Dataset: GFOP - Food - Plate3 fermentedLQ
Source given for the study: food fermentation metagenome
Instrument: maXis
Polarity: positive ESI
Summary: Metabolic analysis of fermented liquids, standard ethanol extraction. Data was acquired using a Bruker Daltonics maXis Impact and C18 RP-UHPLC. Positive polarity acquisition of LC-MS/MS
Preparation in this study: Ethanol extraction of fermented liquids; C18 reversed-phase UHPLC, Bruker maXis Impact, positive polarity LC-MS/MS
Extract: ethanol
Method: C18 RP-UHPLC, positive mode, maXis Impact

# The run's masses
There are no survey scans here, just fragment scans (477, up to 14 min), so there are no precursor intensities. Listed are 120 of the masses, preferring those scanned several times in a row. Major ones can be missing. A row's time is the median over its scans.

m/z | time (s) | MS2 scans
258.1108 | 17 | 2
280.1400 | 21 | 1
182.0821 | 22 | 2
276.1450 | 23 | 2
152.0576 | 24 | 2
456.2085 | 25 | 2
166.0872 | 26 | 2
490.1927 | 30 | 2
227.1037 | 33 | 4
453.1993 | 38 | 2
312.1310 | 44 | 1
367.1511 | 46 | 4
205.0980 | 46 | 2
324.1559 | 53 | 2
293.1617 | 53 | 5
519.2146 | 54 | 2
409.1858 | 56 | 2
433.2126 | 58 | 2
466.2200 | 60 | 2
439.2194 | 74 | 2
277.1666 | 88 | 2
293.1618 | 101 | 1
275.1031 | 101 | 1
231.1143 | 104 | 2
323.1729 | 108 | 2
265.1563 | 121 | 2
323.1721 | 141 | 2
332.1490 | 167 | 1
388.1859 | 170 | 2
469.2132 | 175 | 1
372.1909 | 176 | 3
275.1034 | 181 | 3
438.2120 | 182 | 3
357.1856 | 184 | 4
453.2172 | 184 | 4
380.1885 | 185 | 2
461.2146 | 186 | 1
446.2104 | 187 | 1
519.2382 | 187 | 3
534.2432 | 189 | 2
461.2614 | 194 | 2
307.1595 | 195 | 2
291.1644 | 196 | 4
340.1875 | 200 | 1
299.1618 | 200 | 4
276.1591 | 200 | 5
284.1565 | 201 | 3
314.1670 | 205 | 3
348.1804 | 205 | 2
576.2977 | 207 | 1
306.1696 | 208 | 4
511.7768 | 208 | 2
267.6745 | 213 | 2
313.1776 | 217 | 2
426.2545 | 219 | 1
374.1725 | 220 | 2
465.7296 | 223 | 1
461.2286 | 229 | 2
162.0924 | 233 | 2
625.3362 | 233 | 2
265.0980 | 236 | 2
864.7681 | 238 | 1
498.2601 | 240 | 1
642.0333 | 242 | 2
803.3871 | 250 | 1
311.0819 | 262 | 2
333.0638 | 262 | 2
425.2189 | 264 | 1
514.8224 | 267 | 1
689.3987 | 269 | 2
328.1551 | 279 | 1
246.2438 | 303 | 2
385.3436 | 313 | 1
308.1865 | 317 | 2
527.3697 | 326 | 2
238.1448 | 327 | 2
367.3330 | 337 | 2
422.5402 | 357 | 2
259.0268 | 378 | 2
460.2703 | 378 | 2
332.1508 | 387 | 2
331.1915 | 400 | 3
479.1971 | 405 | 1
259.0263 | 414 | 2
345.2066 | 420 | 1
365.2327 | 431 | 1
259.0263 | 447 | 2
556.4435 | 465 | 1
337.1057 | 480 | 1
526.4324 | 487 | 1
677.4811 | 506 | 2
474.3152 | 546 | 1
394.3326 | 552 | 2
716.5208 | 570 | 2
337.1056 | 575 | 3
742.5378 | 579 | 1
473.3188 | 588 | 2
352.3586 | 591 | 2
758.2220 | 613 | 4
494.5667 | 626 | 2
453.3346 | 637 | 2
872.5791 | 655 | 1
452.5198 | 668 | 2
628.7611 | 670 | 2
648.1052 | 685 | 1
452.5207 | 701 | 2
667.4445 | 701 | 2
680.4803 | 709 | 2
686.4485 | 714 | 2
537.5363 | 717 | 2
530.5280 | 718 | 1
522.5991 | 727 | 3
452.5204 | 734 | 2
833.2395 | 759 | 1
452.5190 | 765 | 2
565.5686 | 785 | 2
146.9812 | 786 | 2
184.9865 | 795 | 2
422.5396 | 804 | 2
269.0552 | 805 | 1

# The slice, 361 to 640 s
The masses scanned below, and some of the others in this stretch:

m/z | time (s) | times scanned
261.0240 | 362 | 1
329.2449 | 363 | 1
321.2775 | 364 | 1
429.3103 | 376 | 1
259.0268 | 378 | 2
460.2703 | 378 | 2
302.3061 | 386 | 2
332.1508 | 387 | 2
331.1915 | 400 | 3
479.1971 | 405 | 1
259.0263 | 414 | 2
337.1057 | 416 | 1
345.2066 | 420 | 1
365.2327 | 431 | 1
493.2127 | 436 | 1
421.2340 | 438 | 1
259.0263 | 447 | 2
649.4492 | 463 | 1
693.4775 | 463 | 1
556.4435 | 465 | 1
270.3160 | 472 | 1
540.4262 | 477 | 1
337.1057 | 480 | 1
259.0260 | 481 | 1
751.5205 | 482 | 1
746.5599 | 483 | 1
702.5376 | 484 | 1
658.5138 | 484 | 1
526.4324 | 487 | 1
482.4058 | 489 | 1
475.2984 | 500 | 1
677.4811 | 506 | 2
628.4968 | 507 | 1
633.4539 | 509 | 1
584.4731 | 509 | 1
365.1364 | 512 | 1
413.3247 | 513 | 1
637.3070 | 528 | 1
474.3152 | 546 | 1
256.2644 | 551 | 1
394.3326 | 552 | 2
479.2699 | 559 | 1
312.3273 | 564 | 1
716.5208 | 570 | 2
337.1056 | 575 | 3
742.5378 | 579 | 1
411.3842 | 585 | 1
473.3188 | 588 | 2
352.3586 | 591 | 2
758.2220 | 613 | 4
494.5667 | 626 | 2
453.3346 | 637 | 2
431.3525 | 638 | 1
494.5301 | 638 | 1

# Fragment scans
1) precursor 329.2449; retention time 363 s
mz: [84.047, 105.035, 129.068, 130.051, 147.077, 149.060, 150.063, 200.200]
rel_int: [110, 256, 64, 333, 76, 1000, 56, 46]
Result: [M+H]+ of C17H32N2O4; a weak lead is 5-amino-2-(dodecanoylamino)-5-oxopentanoic acid, CCCCCCCCCCCC(=O)NC(CCC(N)=O)C(=O)O or something close to it. Confidence 0.53. Likely class: Carboxylic acids and derivatives.
Peaks: 105.035 = C7H5O+; 129.068 = C5H9N2O2+; 130.051 = C5H8NO3+ (loss of C12H25NO); 147.077 = C5H11N2O3+ (loss of C12H22O); 149.060 = C9H9O2+

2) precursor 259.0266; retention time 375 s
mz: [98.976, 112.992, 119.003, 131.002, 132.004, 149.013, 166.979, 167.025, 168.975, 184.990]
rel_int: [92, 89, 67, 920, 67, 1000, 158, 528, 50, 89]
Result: Likely metal adduct ion. Confidence 0.82.

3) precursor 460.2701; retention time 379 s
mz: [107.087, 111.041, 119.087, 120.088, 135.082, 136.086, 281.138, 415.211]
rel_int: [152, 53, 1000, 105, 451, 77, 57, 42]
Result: Fragments with one fitting formula: 135.082 C9H11O+, 119.087 C9H11+, 107.087 C8H11+. Tentative formulas, best first: C24H39NNaO6+ 0.11. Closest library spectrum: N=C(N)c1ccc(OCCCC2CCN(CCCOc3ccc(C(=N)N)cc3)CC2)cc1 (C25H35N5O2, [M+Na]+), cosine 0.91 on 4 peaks; too weak to name it.

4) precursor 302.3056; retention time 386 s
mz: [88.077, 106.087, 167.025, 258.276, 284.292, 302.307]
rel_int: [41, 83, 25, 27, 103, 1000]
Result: C18H40NO2+; most likely C18H39NO2 as [M+H]+. No structure assigned.

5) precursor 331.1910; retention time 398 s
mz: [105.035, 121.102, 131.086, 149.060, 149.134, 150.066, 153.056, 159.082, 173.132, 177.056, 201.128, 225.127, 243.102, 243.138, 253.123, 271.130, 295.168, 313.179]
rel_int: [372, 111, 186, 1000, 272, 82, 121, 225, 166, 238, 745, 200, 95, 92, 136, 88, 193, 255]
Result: Composition C20H27O4+; not identified further. Confidence 0.99.
Peaks: 105.035 = C7H5O+; 121.102 = C9H13+; 131.086 = C10H11+; 149.060 = C9H9O2+ (loss of C11H18O2); 149.134 = C11H17+ (loss of C9H10O4); 153.056 = C8H9O3+ (loss of C12H18O); 159.082 = C11H11O+ (loss of C9H16O3); 177.056 = C10H9O3+ (loss of C10H18O); 201.128 = C14H17O+ (loss of C6H10O3); 243.102 = C15H15O3+ (loss of C5H12O); 253.123 = C17H17O2+

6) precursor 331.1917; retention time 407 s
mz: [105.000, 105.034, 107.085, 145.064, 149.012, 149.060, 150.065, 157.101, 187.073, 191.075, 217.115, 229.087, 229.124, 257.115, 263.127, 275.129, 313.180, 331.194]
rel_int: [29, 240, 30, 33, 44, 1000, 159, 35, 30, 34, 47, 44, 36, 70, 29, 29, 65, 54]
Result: Ion formula probably C18H28NaO4+. Confidence 0.70.
Peaks: 105.034 = C7H5O+; 149.060 = C9H9O2+ (loss of C9H19NaO2); 313.180 = C18H26NaO3+ (loss of H2O); 331.194 = C18H28NaO4+ (precursor)
Candidates for C18H28O4 [M+Na]+, with the chance of each: 2-(2-heptoxyethoxy)ethyl benzoate, CCCCCCCOCCOCCOC(=O)c1ccccc1: 34%; none of these: 66%

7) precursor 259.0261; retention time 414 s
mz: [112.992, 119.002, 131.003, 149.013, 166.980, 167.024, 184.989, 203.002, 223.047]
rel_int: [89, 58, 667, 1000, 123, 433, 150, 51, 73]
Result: Likely metal adduct ion. Confidence 0.82.

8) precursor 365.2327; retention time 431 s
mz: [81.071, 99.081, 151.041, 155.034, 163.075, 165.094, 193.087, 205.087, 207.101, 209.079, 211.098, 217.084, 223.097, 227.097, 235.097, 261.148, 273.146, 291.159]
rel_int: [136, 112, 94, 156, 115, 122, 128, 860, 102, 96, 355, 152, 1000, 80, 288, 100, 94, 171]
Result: C21H33O5+; most likely C21H32O5 as [M+H]+. No structure assigned. Confidence 0.86.
Peaks: 81.071 = C6H9+; 99.081 = C6H11O+; 151.041 = C8H7O3+; 193.087 = C11H13O3+ (loss of C10H20O2); 205.087 = C12H13O3+ (loss of C9H20O2); 211.098 = C11H15O4+ (loss of C10H18O); 223.097 = C12H15O4+ (loss of C9H18O); 235.097 = C13H15O4+ (loss of C8H18O)
Candidates for C21H32O5 [M+H]+, with the chance of each: CC(C)=CCC1=C(O)C(O)(CCC(C)C)C(=O)C(C(=O)CC(C)C)=C1O: 28%; CC(C)=CCC(O)C1(O)C(O)=C(C(=O)CC(C)C)C(=O)C1CC=C(C)C: 18%; CCC(C)C(=O)C1C(=O)C(CC=C(C)C)C(O)C(O)(CC=C(C)C)C1=O: 4%; none of these: 50%

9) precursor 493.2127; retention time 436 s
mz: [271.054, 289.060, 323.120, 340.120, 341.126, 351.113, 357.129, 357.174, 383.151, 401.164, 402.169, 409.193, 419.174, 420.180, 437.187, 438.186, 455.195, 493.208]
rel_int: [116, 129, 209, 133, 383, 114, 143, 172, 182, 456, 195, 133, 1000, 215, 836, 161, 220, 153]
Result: Ion C24H26FN8O3+; neutral C24H25FN8O3, RDBE 16; structure open.
Peaks: 341.126 = C18H13N8+ (loss of C6H13FO3); 357.129 = C20H14FN6+ (loss of C4H12N2O3); 438.186 = C22H23FN6O3+•

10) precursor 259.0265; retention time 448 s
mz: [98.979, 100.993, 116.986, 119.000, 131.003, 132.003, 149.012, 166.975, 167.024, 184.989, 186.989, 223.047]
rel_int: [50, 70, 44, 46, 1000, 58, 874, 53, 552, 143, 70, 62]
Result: Likely metal adduct ion. Confidence 0.82.

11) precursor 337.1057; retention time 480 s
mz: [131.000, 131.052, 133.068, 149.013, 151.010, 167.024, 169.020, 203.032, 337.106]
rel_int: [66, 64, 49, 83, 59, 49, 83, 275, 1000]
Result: Ion formula probably C18H18NaO5+.

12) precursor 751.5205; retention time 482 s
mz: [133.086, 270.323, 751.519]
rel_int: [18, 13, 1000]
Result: C37H76NaO13+; most likely C37H76O13 as [M+Na]+. No structure assigned. Confidence 0.70. Likely class: Organooxygen compounds. This ion alone may not settle the call.
Peaks: 133.086 = C6H13O3+; 751.519 = C37H76NaO13+ (precursor)

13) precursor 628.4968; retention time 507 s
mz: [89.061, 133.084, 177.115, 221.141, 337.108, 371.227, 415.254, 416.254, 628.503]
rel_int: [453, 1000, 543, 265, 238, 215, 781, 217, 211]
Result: Ion formula probably C32H70NO10+. Confidence 0.64.
Peaks: 89.061 = C4H9O2+; 177.115 = C11H15NO+•; 221.141 = C10H21O5+; 415.254 = C18H39O10+; 416.254 = C17H38NO10+; 628.503 = C32H70NO10+ (precursor)

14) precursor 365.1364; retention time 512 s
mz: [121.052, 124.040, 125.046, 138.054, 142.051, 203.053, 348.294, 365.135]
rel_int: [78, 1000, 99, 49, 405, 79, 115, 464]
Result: Tentative formulas, best first: C17H21N2O7+ 0.60. The first would be C17H20N2O7 as [M+H]+. Under C17H21N2O7+: assigned product ions: 142.051 C6H8NO3+, 124.040 C6H6NO2+.

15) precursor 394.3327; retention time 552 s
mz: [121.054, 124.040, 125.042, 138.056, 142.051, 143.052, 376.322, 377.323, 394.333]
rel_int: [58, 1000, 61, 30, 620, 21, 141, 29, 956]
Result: Ion formula probably C24H44NO3+. Confidence 0.53.
Peaks: 124.040 = C6H6NO2+; 142.051 = C6H8NO3+; 376.322 = C24H42NO2+ (loss of H2O); 394.333 = C24H44NO3+ (precursor)

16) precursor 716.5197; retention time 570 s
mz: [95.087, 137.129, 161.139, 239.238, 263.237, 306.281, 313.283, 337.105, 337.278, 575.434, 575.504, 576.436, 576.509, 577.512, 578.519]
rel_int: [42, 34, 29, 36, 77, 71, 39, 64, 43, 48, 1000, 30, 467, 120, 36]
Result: Composition C39H75NO8P+; not identified further. Confidence 1.00. Likely class: Glycerophospholipids.
Peaks: 95.087 = C7H11+; 306.281 = C20H36NO+; 337.278 = C21H37O3+; 575.504 = C37H67O4+ (loss of C2H8NO4P)

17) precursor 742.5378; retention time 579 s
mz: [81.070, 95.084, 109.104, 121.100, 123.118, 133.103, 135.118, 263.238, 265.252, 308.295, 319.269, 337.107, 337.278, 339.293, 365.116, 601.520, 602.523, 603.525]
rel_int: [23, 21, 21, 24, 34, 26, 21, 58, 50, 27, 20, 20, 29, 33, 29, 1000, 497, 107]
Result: PE 36:3, C41H76NO8P, [M+H]+; phosphatidylethanolamine by its class-specific fragments.
Peaks: 263.238 = C18H31O+; 601.520 = C39H69O4+ (loss of C2H8NO4P)

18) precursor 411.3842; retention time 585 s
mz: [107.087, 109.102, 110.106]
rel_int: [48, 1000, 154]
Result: Composition C26H51O3+; not identified further. Confidence 0.91. Likely class: Fatty Acyls.
Peaks: 109.102 = C8H13+

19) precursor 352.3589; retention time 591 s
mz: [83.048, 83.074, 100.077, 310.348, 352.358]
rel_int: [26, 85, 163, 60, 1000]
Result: Ion formula probably C23H46NO+. Confidence 0.51.
Peaks: 100.077 = C5H10NO+; 310.348 = C21H44N+ (loss of C2H2O); 352.358 = C23H46NO+ (precursor)

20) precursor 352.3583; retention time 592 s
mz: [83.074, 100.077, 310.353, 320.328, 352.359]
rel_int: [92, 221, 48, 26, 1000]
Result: Ion formula probably C23H46NO+. Confidence 0.51.
Peaks: 100.077 = C5H10NO+; 352.359 = C23H46NO+ (precursor)

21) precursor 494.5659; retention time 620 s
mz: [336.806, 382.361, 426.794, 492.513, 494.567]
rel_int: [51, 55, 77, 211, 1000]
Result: Likely inorganic or metal-containing ion. Confidence 0.65.

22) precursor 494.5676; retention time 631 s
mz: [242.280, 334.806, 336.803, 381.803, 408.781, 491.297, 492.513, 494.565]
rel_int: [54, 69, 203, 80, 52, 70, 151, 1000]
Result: Likely inorganic or metal-containing ion. This scan alone may not settle the call. Confidence 0.72.

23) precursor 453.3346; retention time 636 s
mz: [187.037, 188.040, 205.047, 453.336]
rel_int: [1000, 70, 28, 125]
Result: Ion formula probably C28H46NaO3+. Confidence 0.58.
Peaks: 187.037 = C9H8NaO3+; 453.336 = C28H46NaO3+ (precursor)
Candidates for C28H46O3 [M+Na]+, with the chance of each: Cc1c(O)cc2c(c1C=O)OC(C)(CCCC(C)CCCC(C)CCCC(C)C)CC2: 11%; Cc1cc(O)c(C=O)c2c1OC(C)(CCCC(C)CCCC(C)CCCC(C)C)CC2: 10%; CC(=O)c1c(O)ccc2c1OC(C)(CCCC(C)CCCC(C)CCCC(C)C)CC2: 6%; CC(=O)c1cc2c(cc1O)OC(C)(CCCC(C)CCCC(C)CCCC(C)C)CC2: 4%; none of these: 69%

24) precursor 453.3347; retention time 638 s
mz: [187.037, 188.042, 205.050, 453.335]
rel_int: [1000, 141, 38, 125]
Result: Ion formula probably C28H46NaO3+. Confidence 0.58.
Peaks: 187.037 = C9H8NaO3+; 453.335 = C28H46NaO3+ (precursor)
Candidates for C28H46O3 [M+Na]+, with the chance of each: Cc1c(O)cc2c(c1C=O)OC(C)(CCCC(C)CCCC(C)CCCC(C)C)CC2: 11%; Cc1cc(O)c(C=O)c2c1OC(C)(CCCC(C)CCCC(C)CCCC(C)C)CC2: 10%; CC(=O)c1c(O)ccc2c1OC(C)(CCCC(C)CCCC(C)CCCC(C)C)CC2: 6%; CC(=O)c1cc2c(cc1O)OC(C)(CCCC(C)CCCC(C)CCCC(C)C)CC2: 4%; none of these: 69%

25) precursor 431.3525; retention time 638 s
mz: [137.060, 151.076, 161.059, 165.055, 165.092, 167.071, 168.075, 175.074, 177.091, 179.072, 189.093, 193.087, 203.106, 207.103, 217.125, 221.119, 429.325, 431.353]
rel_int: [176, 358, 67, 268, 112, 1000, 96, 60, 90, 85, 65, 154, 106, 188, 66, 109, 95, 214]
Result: C28H47O3+; most likely C28H46O3 as [M+H]+. No structure assigned. Confidence 0.71.
Peaks: 137.060 = C8H9O2+; 151.076 = C9H11O2+; 165.055 = C9H9O3+; 165.092 = C10H13O2+; 167.071 = C9H11O3+; 177.091 = C11H13O2+; 179.072 = C10H11O3+; 189.093 = C12H13O2+; 193.087 = C11H13O3+; 207.103 = C12H15O3+; 221.119 = C13H17O3+; 431.353 = C28H47O3+ (precursor)
Candidates for C28H46O3 [M+H]+, with the chance of each: CC1=C(C)C2=C(CCC(C)(CCCC(C)CCCC(C)CCCC(C)C)O2)C(=O)C1=O: 11%; CC(=CCC1=C(O)C(C)=C(C)C(=O)C1=O)CCCC(C)CCCC(C)CCCC(C)C: 6%; Cc1c(O)cc2c(c1C)OC(C)(CCCC(C)CCCC(C)CCCC(C)C)CC2=O: 5%; Cc1c(O)cc2c(c1C=O)OC(C)(CCCC(C)CCCC(C)CCCC(C)C)CC2: 3%; none of these: 75%

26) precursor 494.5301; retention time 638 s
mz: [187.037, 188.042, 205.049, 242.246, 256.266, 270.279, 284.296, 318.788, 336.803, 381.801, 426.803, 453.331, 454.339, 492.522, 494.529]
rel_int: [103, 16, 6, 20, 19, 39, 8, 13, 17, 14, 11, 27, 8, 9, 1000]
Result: Likely inorganic or metal-containing ion. This scan alone may not settle the call. Confidence 0.60.

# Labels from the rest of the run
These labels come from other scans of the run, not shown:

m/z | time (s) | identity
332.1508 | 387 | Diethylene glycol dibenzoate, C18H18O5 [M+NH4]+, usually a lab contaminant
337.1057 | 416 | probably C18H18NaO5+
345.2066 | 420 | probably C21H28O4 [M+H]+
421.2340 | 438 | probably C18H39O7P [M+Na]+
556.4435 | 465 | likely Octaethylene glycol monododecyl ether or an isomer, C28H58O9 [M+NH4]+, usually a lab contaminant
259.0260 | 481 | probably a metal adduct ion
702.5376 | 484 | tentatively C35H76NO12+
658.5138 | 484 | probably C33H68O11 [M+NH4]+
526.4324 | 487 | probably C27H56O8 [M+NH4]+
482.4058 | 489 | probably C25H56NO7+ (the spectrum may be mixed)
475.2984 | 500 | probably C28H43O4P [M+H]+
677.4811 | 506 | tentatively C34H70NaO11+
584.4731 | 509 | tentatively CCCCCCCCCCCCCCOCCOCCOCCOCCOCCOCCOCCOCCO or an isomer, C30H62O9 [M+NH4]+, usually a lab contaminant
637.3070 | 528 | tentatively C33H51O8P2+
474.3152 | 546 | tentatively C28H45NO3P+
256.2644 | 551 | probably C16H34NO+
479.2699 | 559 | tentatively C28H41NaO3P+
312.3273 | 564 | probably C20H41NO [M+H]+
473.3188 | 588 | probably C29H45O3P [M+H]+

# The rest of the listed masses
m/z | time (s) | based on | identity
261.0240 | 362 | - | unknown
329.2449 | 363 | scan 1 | tentatively 5-amino-2-(dodecanoylamino)-5-oxopentanoic acid or an isomer, C17H32N2O4 [M+H]+
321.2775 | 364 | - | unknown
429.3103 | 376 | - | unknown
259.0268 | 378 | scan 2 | probably a metal adduct ion
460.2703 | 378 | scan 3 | unknown
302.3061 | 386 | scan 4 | probably C18H39NO2 [M+H]+
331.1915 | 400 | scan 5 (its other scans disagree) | C20H27O4+
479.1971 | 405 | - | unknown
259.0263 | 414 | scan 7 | probably a metal adduct ion
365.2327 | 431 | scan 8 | probably C21H32O5 [M+H]+
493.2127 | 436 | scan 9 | C24H26FN8O3+
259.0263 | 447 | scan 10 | probably a metal adduct ion
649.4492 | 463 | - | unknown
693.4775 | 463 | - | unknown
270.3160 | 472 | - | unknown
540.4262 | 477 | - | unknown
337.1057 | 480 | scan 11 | tentatively C18H18NaO5+
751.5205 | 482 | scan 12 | probably C37H76O13 [M+Na]+
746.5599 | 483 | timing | probably [M+NH4]+ of the molecule that gives 751.5205 (C37H76O13)
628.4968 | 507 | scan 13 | tentatively C32H70NO10+
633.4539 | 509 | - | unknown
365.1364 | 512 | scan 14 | unknown
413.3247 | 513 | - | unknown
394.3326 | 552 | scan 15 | tentatively C24H44NO3+
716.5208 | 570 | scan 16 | C39H75NO8P+
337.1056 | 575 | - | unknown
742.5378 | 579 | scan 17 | PE 36:3, C41H76NO8P [M+H]+
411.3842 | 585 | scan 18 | C26H51O3+
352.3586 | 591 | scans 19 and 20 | tentatively C23H46NO+
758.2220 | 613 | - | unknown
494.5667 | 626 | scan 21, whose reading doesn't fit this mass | unknown
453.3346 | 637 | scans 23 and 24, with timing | probably [M+Na]+ of the molecule that gives 431.3525 (C28H46O3)
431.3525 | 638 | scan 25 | probably C28H46O3 [M+H]+
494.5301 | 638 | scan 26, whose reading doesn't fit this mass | unknown

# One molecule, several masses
- At 482 s, 2 masses probably come from one molecule, C37H76O13: 751.5205 [M+Na]+ and 746.5599 [M+NH4]+.
- At 638 s, 2 masses probably come from one molecule, C28H46O3: 431.3525 [M+H]+ and 453.3346 [M+Na]+.